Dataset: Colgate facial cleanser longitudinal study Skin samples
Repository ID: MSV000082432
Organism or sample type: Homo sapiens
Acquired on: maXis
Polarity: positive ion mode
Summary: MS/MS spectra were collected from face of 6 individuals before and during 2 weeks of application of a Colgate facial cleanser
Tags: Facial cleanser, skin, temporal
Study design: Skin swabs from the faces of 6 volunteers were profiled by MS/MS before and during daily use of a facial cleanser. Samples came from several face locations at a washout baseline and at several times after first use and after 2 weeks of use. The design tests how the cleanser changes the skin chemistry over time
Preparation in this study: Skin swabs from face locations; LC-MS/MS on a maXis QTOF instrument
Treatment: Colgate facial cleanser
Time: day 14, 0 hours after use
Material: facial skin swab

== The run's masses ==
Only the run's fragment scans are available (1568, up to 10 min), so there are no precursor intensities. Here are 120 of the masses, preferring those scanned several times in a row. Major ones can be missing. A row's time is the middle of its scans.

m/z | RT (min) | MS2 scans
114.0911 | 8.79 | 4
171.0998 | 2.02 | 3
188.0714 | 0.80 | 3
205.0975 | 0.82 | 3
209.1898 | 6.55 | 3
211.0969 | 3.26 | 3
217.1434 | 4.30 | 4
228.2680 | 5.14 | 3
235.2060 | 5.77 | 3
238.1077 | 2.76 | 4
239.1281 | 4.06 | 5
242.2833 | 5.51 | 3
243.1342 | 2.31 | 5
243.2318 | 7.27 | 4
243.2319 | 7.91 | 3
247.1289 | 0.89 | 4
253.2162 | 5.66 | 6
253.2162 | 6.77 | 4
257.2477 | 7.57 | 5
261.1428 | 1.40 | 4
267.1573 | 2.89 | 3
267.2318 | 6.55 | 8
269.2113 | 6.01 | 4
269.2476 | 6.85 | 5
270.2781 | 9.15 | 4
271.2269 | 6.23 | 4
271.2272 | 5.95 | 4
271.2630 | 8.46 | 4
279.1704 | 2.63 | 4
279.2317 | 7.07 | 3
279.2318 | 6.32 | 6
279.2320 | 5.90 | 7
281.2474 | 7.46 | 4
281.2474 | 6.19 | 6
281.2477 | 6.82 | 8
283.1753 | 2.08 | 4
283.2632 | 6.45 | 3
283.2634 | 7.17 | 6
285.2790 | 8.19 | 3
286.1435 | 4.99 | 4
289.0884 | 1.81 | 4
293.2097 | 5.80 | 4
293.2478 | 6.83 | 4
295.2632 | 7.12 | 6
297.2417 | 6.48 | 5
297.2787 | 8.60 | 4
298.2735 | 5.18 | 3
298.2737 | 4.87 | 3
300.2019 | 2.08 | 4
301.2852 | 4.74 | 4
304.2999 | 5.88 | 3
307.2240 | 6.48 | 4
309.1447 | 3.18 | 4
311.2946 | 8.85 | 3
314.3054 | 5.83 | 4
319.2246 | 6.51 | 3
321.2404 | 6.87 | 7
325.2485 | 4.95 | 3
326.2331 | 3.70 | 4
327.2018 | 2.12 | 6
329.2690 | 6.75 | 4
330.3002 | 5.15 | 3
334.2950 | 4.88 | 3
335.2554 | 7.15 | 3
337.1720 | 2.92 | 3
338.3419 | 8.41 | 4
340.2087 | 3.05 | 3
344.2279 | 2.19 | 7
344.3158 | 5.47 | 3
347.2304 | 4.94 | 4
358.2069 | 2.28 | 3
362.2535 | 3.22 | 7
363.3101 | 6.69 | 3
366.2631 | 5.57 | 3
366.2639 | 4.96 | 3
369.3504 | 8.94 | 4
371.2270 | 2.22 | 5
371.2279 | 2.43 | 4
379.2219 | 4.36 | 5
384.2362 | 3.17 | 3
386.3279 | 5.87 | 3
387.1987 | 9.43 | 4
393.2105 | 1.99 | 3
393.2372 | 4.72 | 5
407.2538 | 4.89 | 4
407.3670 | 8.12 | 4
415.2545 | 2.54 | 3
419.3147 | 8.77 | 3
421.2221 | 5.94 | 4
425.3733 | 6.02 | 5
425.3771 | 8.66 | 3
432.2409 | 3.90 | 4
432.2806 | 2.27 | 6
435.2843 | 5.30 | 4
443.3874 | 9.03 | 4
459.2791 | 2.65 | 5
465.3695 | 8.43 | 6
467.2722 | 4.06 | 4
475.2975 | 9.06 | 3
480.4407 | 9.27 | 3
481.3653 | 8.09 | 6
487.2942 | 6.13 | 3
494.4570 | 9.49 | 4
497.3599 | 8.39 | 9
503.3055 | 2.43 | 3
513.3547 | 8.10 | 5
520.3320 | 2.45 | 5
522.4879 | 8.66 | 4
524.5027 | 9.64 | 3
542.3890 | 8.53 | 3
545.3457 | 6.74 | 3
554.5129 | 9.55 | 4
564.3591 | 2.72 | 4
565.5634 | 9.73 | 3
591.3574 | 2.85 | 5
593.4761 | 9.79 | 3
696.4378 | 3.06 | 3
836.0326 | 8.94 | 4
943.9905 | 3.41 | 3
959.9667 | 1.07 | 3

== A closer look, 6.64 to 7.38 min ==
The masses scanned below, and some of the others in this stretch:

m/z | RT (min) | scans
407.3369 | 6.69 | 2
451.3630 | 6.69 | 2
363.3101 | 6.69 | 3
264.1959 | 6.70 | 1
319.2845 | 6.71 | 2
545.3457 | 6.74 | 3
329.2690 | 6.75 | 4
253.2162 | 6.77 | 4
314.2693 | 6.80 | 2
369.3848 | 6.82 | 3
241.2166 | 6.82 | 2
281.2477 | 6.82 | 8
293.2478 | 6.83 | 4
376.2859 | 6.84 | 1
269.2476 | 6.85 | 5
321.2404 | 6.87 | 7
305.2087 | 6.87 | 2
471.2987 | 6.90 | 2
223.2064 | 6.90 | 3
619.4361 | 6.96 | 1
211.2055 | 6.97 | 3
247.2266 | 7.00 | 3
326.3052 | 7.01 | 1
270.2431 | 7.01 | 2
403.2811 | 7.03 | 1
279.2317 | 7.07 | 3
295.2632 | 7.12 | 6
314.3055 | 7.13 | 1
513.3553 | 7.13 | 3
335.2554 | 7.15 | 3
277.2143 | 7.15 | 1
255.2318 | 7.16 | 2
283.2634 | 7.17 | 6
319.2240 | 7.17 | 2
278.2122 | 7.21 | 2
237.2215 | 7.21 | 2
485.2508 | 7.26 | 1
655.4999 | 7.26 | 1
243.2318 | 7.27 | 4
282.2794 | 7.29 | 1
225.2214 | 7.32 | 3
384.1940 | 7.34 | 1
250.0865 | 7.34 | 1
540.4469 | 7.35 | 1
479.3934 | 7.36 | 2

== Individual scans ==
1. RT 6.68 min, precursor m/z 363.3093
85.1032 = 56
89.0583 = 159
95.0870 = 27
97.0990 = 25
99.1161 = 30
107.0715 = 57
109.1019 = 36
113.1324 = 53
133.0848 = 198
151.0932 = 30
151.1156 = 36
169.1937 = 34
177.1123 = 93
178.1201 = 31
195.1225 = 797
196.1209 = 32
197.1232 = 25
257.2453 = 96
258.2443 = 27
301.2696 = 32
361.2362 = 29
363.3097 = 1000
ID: Ion formula C20H43O5+; adduct and structure open.
Peak assignments:
- 109.1019 = C8H13+
- 113.1324 = C8H17+
- 169.1937 = C12H25+ (C8H18O5 lost)
- 195.1225 = C8H19O5+ (C12H24 lost)
- 257.2453 = C16H33O2+ (C4H10O3 lost)
- 363.3097 = C20H43O5+ (precursor)

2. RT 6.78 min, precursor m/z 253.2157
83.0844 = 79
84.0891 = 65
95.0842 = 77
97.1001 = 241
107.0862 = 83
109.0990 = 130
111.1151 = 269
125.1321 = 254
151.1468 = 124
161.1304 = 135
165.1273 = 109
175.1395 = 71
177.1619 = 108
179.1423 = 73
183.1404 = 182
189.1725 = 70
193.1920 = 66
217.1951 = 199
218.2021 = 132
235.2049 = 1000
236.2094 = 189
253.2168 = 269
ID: Ion formula C16H29O2+; adduct and structure open.
Peak assignments:
- 83.0844 = C6H11+ (C10H18O2 lost)
- 95.0842 = C7H11+ (C9H18O2 lost)
- 97.1001 = C7H13+ (C9H16O2 lost)
- 107.0862 = C8H11+ (C8H18O2 lost)
- 125.1321 = C9H17+ (C7H12O2 lost)
- 151.1468 = C11H19+ (C5H10O2 lost)
- 165.1273 = C11H17O+ (C5H12O lost)
- 179.1423 = C12H19O+ (C4H10O lost)
- 217.1951 = C16H25+ (2 H2O lost)
- 235.2049 = C16H27O+ (H2O lost)
- 253.2168 = C16H29O2+ (precursor)

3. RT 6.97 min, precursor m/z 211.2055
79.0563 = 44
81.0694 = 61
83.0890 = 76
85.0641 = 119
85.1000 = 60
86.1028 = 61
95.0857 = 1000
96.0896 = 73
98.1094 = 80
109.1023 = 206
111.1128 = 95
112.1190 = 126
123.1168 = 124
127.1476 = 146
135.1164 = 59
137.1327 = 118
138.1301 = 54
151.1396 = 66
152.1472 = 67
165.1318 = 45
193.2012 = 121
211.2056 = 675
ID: Ion formula C14H27O+; adduct and structure open.
Peak assignments:
- 81.0694 = C6H9+ (C8H18O lost)
- 85.0641 = C5H9O+ (C9H18 lost)
- 85.1000 = C6H13+ (C8H14O lost)
- 95.0857 = C7H11+ (C7H16O lost)
- 109.1023 = C8H13+ (C6H14O lost)
- 123.1168 = C9H15+ (C5H12O lost)
- 127.1476 = C9H19+ (C5H8O lost)
- 137.1327 = C10H17+ (C4H10O lost)
- 211.2056 = C14H27O+ (precursor)

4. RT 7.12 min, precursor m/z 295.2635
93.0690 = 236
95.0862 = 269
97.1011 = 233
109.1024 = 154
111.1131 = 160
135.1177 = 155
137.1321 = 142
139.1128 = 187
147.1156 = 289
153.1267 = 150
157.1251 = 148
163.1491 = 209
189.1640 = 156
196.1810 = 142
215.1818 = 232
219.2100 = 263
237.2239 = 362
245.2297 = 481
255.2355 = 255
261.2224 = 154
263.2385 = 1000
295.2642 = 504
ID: Ion formula C19H35O2+; adduct and structure open.
Peak assignments:
- 93.0690 = C7H9+
- 95.0862 = C7H11+
- 97.1011 = C7H13+ (C12H22O2 lost)
- 135.1177 = C10H15+ (C9H20O2 lost)
- 137.1321 = C10H17+ (C9H18O2 lost)
- 139.1128 = C9H15O+ (C10H20O lost)
- 147.1156 = C11H15+
- 153.1267 = C10H17O+ (C9H18O lost)
- 163.1491 = C12H19+ (C7H16O2 lost)
- 219.2100 = C16H27+ (C3H8O2 lost)
- 261.2224 = C18H29O+
- 263.2385 = C18H31O+ (CH4O lost)
- 295.2642 = C19H35O2+ (precursor)

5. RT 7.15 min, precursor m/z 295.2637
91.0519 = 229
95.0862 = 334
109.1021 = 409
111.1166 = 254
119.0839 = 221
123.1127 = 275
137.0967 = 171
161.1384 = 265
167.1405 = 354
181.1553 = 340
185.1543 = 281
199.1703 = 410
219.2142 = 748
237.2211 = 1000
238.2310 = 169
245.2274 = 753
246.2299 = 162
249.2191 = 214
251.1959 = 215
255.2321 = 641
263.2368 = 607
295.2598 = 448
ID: Tentatively the lipid FA 18:2 methyl ester (C19H34O2, [M+H]+).
Peak assignments:
- 95.0862 = C7H11+
- 109.1021 = C8H13+ (C11H22O2 lost)
- 111.1166 = C8H15+ (C11H20O2 lost)
- 137.0967 = C9H13O+ (C10H22O lost)
- 185.1543 = C11H21O2+ (C8H14 lost)
- 199.1703 = C12H23O2+ (C7H12 lost)
- 237.2211 = C16H29O+ (C3H6O lost)
- 245.2274 = C18H29+
- 249.2191 = C17H29O+ (C2H6O lost)
- 255.2321 = C16H31O2+ (C3H4 lost)
- 263.2368 = C18H31O+ (CH4O lost)
- 295.2598 = C19H35O2+ (precursor)

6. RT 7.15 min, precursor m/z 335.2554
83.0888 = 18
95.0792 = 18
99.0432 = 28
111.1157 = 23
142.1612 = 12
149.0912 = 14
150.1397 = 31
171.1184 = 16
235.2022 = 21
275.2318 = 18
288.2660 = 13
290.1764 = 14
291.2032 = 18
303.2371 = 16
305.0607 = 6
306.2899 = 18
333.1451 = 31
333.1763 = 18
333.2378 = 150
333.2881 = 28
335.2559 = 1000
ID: Ion formula C19H36NaO3+; adduct and structure open. This ion alone may not settle the call.

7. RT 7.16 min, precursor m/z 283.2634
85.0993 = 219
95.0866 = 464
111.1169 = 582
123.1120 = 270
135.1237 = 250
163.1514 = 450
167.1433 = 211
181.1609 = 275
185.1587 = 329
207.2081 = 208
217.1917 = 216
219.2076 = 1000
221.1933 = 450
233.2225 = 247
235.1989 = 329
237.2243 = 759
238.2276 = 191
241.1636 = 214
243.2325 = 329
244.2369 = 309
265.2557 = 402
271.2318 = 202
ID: By mass alone: 111.1169 C8H15+, 95.0866 C7H11+.

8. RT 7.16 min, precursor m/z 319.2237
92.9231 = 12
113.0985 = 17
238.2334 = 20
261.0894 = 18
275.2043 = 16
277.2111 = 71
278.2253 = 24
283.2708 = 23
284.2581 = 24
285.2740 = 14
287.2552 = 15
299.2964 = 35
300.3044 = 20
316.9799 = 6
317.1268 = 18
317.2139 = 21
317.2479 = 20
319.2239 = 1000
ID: Best ion formula, uncertain: C20H31O3+. A better scan would help confirm this.

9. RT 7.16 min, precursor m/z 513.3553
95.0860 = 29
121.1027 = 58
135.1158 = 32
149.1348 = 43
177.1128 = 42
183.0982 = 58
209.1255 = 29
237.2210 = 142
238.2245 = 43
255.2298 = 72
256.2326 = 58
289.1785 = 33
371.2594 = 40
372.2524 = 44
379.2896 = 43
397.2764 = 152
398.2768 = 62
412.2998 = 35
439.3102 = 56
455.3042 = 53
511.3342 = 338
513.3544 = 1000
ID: Best ion formula, uncertain: C30H50NaO5+.

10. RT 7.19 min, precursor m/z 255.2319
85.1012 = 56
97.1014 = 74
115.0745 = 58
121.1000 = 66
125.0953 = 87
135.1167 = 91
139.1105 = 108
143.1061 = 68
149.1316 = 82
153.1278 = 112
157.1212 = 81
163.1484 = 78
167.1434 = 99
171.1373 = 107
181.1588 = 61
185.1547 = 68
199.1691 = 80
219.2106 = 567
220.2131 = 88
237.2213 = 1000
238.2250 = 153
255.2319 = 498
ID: Ion formula C16H31O2+; adduct and structure open.
Peak assignments:
- 85.1012 = C6H13+ (C10H18O2 lost)
- 97.1014 = C7H13+ (C9H18O2 lost)
- 115.0745 = C6H11O2+ (C10H20 lost)
- 121.1000 = C9H13+
- 125.0953 = C8H13O+ (C8H18O lost)
- 135.1167 = C10H15+
- 139.1105 = C9H15O+ (C7H16O lost)
- 143.1061 = C8H15O2+ (C8H16 lost)
- 153.1278 = C10H17O+ (C6H14O lost)
- 157.1212 = C9H17O2+ (C7H14 lost)
- 167.1434 = C11H19O+ (C5H12O lost)
- 171.1373 = C10H19O2+ (C6H12 lost)
- 181.1588 = C12H21O+ (C4H10O lost)
- 185.1547 = C11H21O2+ (C5H10 lost)
- 199.1691 = C12H23O2+ (C4H8 lost)
- 219.2106 = C16H27+ (2 H2O lost)
- 237.2213 = C16H29O+ (H2O lost)
- 255.2319 = C16H31O2+ (precursor)

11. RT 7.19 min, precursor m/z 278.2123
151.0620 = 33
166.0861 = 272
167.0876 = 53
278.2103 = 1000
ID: 2-Ethylhexyl 4-(dimethylamino)benzoate, CCCCC(CC)COC(=O)c1ccc(N(C)C)cc1; C17H27NO2, [M+H]+. No standard was run.
Peak assignments:
- 166.0861 = C9H12NO2+ (piece *OC(=O)c1ccc(N(C)C)cc1)
- 278.2103 = C17H28NO2+ (precursor)
Possible structures for C17H27NO2 [M+H]+ (probability):
- 2-Ethylhexyl 4-(dimethylamino)benzoate, CCCCC(CC)COC(=O)c1ccc(N(C)C)cc1 0.96
- none of these 0.04

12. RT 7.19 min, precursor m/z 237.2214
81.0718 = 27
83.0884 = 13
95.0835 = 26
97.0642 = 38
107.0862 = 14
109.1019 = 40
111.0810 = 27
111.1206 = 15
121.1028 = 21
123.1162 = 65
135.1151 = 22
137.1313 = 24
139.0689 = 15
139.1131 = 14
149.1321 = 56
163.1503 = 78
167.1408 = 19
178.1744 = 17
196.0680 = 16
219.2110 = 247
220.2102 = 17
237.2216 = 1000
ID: Ion formula C16H29O+; adduct and structure open. Possibly formed in the source.
Peak assignments:
- 97.0642 = C6H9O+ (C10H20 lost)
- 107.0862 = C8H11+ (C8H18O lost)
- 109.1019 = C8H13+ (C8H16O lost)
- 111.0810 = C7H11O+ (C9H18 lost)
- 123.1162 = C9H15+ (C7H14O lost)
- 137.1313 = C10H17+ (C6H12O lost)
- 149.1321 = C11H17+ (C5H12O lost)
- 219.2110 = C16H27+ (H2O lost)
- 237.2216 = C16H29O+ (precursor)

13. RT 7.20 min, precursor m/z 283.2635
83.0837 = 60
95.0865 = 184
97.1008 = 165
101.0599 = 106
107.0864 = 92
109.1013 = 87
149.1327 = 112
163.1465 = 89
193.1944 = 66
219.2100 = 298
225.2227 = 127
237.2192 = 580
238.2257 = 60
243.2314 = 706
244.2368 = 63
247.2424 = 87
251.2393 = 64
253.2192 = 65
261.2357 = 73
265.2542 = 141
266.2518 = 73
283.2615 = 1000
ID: Ion formula C18H35O2+; adduct and structure open. Class: Fatty Acyls.
Peak assignments:
- 95.0865 = C7H11+ (C11H24O2 lost)
- 97.1008 = C7H13+ (C11H22O2 lost)
- 101.0599 = C5H9O2+ (C13H26 lost)
- 107.0864 = C8H11+
- 109.1013 = C8H13+ (C10H22O2 lost)
- 149.1327 = C11H17+
- 193.1944 = C14H25+ (C4H10O2 lost)
- 219.2100 = C16H27+
- 225.2227 = C15H29O+ (C3H6O lost)
- 237.2192 = C16H29O+ (C2H6O lost)
- 243.2314 = C15H31O2+ (C3H4 lost)
- 247.2424 = C18H31+ (2 H2O lost)
- 265.2542 = C18H33O+ (H2O lost)
- 283.2615 = C18H35O2+ (precursor)

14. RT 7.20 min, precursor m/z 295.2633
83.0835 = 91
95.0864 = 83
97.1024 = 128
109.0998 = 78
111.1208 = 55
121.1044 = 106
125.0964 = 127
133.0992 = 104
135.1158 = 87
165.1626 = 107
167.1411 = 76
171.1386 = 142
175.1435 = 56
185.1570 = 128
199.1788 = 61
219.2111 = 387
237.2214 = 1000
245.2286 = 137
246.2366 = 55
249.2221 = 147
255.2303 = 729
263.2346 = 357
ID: Ion formula C19H35O2+; adduct and structure open.
Peak assignments:
- 95.0864 = C7H11+
- 109.0998 = C8H13+ (C11H22O2 lost)
- 125.0964 = C8H13O+ (C11H22O lost)
- 135.1158 = C10H15+ (C9H20O2 lost)
- 165.1626 = C12H21+ (C7H14O2 lost)
- 171.1386 = C10H19O2+ (C9H16 lost)
- 219.2111 = C16H27+ (C3H8O2 lost)
- 237.2214 = C16H29O+ (C3H6O lost)
- 249.2221 = C17H29O+ (C2H6O lost)
- 255.2303 = C16H31O2+ (C3H4 lost)
- 263.2346 = C18H31O+ (CH4O lost)

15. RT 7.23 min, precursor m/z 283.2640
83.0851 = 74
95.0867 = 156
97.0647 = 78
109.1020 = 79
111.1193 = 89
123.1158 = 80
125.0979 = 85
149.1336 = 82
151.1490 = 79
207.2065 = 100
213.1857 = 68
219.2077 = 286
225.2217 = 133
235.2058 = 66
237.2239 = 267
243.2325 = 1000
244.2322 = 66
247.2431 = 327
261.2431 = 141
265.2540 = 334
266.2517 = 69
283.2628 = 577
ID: Ion formula C18H35O2+; adduct and structure open.
Peak assignments:
- 83.0851 = C6H11+
- 95.0867 = C7H11+ (C11H24O2 lost)
- 97.0647 = C6H9O+ (C12H26O lost)
- 109.1020 = C8H13+ (C10H22O2 lost)
- 123.1158 = C9H15+ (C9H20O2 lost)
- 151.1490 = C11H19+ (C7H16O2 lost)
- 213.1857 = C13H25O2+ (C5H10 lost)
- 225.2217 = C15H29O+ (C3H6O lost)
- 235.2058 = C16H27O+
- 243.2325 = C15H31O2+ (C3H4 lost)
- 247.2431 = C18H31+ (2 H2O lost)
- 265.2540 = C18H33O+ (H2O lost)
- 283.2628 = C18H35O2+ (precursor)

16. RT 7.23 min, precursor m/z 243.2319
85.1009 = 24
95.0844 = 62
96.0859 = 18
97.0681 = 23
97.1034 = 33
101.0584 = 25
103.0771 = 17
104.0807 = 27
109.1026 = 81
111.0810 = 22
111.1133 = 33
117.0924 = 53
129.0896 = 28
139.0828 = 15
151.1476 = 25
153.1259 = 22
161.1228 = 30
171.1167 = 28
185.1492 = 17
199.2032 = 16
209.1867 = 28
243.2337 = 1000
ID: C15H31O2+; most likely C15H30O2 as [M+H]+. No structure assigned.

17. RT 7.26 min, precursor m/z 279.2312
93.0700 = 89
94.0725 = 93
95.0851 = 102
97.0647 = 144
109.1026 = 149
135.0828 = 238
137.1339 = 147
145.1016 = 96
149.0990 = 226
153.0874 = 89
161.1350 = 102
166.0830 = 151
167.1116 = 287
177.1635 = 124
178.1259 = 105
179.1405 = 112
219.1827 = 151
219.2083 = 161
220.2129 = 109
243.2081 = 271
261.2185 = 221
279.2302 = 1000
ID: Ion formula C18H31O2+; adduct and structure open. A better scan would help confirm this.

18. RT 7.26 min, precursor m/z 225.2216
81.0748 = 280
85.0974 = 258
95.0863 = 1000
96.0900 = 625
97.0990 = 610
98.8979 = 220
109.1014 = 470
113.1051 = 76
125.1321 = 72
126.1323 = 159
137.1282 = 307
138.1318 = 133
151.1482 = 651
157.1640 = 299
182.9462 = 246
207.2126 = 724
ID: Best ion formula, uncertain: C15H29O+.

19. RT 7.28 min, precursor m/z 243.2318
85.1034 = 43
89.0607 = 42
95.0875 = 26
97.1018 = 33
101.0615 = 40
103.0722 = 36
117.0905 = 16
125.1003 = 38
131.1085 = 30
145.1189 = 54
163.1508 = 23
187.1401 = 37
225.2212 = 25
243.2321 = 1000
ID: Ion formula C15H31O2+; adduct and structure open.

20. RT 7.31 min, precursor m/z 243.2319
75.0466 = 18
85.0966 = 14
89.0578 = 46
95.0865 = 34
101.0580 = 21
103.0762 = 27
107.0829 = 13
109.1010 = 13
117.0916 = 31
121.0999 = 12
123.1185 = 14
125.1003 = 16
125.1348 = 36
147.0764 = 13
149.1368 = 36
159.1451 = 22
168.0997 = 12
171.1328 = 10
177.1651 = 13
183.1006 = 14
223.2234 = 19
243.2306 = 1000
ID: C15H31O2+; most likely C15H30O2 as [M+H]+. No structure assigned.

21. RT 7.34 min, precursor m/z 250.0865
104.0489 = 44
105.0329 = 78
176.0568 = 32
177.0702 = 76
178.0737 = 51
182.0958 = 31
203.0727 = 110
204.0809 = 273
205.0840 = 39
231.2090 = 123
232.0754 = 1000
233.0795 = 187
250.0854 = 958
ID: C16H12NO2+; most likely C16H11NO2 as [M+H]+. No structure assigned.
Peak assignments:
- 104.0489 = C7H6N+ (C9H6O2 lost)
- 105.0329 = C7H5O+ (C9H7NO lost)
- 177.0702 = C14H9+ (C2H3NO2 lost)
- 204.0809 = C15H10N+ (CH2O2 lost)
- 232.0754 = C16H10NO+ (H2O lost)
- 250.0854 = C16H12NO2+ (precursor)
Possible structures for C16H11NO2 [M+H]+ (probability):
- 4-benzylideneisoquinoline-1,3-dione, O=C1NC(=O)c2ccccc2C1=Cc1ccccc1 0.06
- 2-Cyano-3,3-diphenylacrylic acid, N#CC(C(=O)O)=C(c1ccccc1)c1ccccc1 0.04
- none of these 0.90

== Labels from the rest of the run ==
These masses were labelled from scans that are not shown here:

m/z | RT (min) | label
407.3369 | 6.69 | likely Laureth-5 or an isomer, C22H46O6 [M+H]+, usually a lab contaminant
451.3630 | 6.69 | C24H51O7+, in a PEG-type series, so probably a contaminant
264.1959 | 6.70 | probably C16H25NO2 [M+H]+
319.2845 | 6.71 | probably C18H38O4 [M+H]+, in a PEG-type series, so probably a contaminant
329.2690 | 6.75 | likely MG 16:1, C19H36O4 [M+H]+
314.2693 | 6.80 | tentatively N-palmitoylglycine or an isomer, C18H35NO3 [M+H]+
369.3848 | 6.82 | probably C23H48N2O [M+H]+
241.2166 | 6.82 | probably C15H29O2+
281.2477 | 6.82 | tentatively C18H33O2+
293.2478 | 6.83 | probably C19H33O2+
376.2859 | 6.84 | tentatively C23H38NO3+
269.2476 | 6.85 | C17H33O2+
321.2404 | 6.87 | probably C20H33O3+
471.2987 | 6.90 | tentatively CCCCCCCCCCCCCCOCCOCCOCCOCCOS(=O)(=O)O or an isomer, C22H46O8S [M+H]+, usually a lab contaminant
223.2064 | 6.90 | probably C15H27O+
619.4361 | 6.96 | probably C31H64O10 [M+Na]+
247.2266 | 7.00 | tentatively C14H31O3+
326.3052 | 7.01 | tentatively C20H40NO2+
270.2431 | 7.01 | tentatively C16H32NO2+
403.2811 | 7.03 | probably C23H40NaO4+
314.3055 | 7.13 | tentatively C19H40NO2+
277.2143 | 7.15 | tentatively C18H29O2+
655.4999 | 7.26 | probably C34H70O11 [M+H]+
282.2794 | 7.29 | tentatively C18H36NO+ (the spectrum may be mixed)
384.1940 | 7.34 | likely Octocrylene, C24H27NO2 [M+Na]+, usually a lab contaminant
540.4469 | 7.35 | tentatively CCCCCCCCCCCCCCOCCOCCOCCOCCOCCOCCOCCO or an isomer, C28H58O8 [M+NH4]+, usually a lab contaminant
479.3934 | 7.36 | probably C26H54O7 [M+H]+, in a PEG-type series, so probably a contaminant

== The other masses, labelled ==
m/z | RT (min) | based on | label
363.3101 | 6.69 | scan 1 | C20H43O5+, in a PEG-type series, so probably a contaminant
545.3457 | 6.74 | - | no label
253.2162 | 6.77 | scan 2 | C16H29O2+
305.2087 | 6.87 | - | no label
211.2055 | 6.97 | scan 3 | C14H27O+
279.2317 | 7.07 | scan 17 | probably C18H31O2+
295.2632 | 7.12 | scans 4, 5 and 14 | tentatively FA 18:2 methyl ester, C19H34O2 [M+H]+
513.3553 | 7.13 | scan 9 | tentatively C30H50NaO5+
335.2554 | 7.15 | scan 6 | probably C19H36NaO3+
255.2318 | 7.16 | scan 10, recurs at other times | C16H31O2+ (perhaps background, or a peak's tail)
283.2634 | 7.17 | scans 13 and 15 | C18H35O2+
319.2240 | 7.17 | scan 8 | tentatively C20H31O3+
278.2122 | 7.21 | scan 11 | 2-Ethylhexyl 4-(dimethylamino)benzoate, C17H27NO2 [M+H]+
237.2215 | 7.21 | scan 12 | C16H29O+
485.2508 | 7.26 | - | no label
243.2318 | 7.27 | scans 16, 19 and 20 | probably C15H30O2 [M+H]+
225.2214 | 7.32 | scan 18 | tentatively C15H29O+
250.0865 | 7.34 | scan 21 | probably C16H11NO2 [M+H]+